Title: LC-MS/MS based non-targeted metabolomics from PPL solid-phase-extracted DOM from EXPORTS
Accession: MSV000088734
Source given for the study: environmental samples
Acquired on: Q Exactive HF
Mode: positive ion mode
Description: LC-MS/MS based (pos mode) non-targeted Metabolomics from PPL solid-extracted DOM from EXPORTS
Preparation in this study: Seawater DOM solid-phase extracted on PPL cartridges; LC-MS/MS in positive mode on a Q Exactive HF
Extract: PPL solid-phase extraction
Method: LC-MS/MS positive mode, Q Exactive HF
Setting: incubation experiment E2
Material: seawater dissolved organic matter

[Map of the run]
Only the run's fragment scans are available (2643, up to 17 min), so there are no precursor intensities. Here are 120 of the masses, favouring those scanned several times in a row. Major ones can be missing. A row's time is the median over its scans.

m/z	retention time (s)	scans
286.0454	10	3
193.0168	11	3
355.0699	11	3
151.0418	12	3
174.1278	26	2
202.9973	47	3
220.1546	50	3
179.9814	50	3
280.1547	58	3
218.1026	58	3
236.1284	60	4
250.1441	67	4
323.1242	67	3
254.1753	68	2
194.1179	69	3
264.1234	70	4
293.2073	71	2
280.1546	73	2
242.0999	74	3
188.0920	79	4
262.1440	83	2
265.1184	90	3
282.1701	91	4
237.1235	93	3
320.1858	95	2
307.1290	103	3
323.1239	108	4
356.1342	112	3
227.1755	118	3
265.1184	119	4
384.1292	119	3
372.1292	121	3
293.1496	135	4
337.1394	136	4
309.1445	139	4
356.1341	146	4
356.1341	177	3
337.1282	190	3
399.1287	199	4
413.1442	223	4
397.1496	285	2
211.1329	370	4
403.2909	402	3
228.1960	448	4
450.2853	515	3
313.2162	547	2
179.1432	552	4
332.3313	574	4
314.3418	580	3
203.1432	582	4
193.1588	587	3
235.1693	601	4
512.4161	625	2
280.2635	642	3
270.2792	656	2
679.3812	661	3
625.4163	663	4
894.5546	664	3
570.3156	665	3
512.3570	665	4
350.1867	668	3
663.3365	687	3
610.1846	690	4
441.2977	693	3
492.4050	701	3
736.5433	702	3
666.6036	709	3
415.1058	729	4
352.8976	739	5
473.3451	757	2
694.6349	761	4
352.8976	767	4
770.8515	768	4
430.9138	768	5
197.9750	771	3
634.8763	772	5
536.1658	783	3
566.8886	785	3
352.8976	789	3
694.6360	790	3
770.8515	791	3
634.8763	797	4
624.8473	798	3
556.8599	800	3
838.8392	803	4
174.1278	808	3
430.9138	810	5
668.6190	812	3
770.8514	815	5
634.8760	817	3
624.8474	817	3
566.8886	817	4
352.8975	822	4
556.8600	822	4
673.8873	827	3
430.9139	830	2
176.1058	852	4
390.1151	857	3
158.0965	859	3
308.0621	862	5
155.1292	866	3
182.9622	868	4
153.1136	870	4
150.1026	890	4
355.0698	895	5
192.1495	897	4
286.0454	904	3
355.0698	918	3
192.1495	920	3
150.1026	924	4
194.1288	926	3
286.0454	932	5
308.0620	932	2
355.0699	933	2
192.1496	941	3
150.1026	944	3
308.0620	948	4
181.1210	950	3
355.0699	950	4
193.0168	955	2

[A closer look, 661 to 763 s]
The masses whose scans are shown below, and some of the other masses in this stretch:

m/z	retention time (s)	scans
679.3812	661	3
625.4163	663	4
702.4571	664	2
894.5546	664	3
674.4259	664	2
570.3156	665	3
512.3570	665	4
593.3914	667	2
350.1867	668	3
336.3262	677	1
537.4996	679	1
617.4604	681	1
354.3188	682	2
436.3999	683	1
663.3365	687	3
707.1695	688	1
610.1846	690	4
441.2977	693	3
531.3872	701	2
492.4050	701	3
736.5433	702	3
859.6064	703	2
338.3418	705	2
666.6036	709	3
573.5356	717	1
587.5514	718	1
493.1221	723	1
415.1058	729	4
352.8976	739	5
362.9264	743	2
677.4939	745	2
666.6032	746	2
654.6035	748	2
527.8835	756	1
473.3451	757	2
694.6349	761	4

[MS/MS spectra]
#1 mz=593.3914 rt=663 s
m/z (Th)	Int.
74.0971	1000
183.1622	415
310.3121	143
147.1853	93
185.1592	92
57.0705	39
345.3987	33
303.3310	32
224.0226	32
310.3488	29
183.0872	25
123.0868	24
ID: Ranked ion formulas (unconfirmed): C31H53N4O7+, score 0.15. Low-mass fragments fit 74.0971 C4H12N+.

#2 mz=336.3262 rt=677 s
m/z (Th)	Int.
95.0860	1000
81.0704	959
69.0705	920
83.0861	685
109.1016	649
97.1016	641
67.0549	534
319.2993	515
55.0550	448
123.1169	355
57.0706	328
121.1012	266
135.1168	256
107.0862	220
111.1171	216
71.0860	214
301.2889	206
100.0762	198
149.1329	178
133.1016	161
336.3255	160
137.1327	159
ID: A weak lead: FA 22:2 amide, C22H41NO, [M+H]+.
Annotated peaks: 55.0550 = C4H7+; 57.0706 = C4H9+; 67.0549 = C5H7+; 69.0705 = C5H9+; 71.0860 = C5H11+; 81.0704 = C6H9+; 83.0861 = C6H11+; 95.0860 = C7H11+; 97.1016 = C7H13+; 100.0762 = C5H10NO+; 107.0862 = C8H11+; 109.1016 = C8H13+; 111.1171 = C8H15+; 121.1012 = C9H13+; 123.1169 = C9H15+; 133.1016 = C10H13+; 135.1168 = C10H15+; 137.1327 = C10H17+; 149.1329 = C11H17+; 336.3255 = C22H42NO+ precursor

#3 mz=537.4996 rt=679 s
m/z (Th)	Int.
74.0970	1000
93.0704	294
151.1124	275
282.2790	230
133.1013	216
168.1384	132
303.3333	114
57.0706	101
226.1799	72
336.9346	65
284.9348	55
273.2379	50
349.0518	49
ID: Ranked ion formulas (unconfirmed): C33H65N2O3+, score 0.69. If right, neutral C33H64N2O3, [M+H]+. Assuming C33H65N2O3+: peaks explained: 168.1384 C10H18NO+, 151.1124 C10H15O+, 133.1013 C10H13+, 93.0704 C7H9+, 74.0970 C4H12N+, 57.0706 C4H9+.

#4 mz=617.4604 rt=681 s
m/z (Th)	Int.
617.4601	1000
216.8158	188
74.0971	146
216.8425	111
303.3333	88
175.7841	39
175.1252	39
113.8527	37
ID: Ion formula probably C32H66NaO9+. This ion alone may not settle the call.

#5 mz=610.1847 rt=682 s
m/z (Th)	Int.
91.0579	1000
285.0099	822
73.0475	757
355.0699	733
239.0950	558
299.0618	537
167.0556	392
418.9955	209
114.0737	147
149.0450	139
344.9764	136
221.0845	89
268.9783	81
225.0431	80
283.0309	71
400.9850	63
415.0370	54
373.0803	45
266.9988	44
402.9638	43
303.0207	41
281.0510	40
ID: Likely siloxane background ion.

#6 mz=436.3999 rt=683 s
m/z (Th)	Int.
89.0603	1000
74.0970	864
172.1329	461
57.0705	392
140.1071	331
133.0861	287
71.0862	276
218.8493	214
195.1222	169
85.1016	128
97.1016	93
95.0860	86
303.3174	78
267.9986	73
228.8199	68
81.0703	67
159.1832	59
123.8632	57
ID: Ion formula probably C24H54NO5+.
Annotated peaks: 57.0705 = C4H9+; 71.0862 = C5H11+; 81.0703 = C6H9+; 85.1016 = C6H13+; 95.0860 = C7H11+; 97.1016 = C7H13+; 172.1329 = C9H18NO2+

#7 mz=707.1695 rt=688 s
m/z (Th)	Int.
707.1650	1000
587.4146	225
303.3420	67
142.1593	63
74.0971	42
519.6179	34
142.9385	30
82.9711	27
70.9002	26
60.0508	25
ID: Low-mass fragments fit 142.1593 C9H20N+, 74.0971 C4H12N+.

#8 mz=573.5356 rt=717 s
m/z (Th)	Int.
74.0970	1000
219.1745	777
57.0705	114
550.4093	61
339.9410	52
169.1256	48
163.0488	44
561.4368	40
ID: Ranked ion formulas (unconfirmed): C37H69N2O2+, score 0.88. If right, neutral C37H68N2O2, [M+H]+. Assuming C37H69N2O2+: fragment formulas: 219.1745 C15H23O+, 74.0970 C4H12N+, 57.0705 C4H9+.

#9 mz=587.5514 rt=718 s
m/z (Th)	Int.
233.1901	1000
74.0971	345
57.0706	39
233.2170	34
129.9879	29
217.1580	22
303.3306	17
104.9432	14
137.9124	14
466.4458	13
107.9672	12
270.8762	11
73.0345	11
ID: Ranked ion formulas (unconfirmed): C38H71N2O2+, score 0.68. If right, neutral C38H70N2O2, [M+H]+. Assuming C38H71N2O2+: fragments: 233.1901 C16H25O+, 74.0971 C4H12N+.

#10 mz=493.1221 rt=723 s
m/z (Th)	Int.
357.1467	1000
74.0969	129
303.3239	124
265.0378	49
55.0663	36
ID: Ranked ion formulas (unconfirmed): C23H22N2NaO9+, score 0.30. Low-mass fragments fit 74.0969 C4H12N+.

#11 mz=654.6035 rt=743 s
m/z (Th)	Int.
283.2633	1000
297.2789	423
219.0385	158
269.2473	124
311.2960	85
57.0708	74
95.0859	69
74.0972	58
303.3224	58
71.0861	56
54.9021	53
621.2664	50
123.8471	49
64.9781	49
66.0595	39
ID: Ion formula probably C40H80NO5+.
Annotated peaks: 57.0708 = C4H9+; 71.0861 = C5H11+; 95.0859 = C7H11+; 283.2633 = C18H35O2+; 297.2789 = C19H37O2+; 311.2960 = C20H39O2+

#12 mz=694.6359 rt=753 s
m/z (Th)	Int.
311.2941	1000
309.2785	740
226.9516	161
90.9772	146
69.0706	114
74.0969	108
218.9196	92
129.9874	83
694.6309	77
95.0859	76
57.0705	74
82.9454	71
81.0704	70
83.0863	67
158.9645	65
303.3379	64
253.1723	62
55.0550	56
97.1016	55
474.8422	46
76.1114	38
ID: Likely formula C43H84NO5 ([M]+, ion C43H84NO5+).

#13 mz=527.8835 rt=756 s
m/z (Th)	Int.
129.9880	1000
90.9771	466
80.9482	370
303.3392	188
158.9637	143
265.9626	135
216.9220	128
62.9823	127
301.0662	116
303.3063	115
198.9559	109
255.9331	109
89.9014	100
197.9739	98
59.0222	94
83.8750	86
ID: Likely inorganic or metal-containing ion.

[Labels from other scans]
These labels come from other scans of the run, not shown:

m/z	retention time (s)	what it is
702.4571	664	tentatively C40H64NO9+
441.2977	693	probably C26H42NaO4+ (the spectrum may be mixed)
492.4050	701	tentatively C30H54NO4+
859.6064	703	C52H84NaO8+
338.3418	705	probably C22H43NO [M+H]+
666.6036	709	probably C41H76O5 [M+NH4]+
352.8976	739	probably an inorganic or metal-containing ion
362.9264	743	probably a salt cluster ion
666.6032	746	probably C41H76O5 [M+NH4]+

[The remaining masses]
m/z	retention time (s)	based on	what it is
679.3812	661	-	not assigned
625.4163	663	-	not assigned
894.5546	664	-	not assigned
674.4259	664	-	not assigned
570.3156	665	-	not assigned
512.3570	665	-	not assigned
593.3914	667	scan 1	not assigned
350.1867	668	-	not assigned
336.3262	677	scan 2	tentatively FA 22:2 amide, C22H41NO [M+H]+, usually a lab contaminant
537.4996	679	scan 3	not assigned
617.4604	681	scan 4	tentatively C32H66NaO9+
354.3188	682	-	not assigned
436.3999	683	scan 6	tentatively C24H54NO5+
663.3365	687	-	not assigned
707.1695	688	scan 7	not assigned
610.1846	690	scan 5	probably a siloxane background ion
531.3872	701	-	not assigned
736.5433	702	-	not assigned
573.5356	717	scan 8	not assigned
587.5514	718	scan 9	not assigned
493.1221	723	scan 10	not assigned
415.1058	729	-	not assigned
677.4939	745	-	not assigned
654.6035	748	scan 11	tentatively C40H80NO5+
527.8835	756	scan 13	probably an inorganic or metal-containing ion
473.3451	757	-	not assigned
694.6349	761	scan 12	probably C43H84NO5 [M]+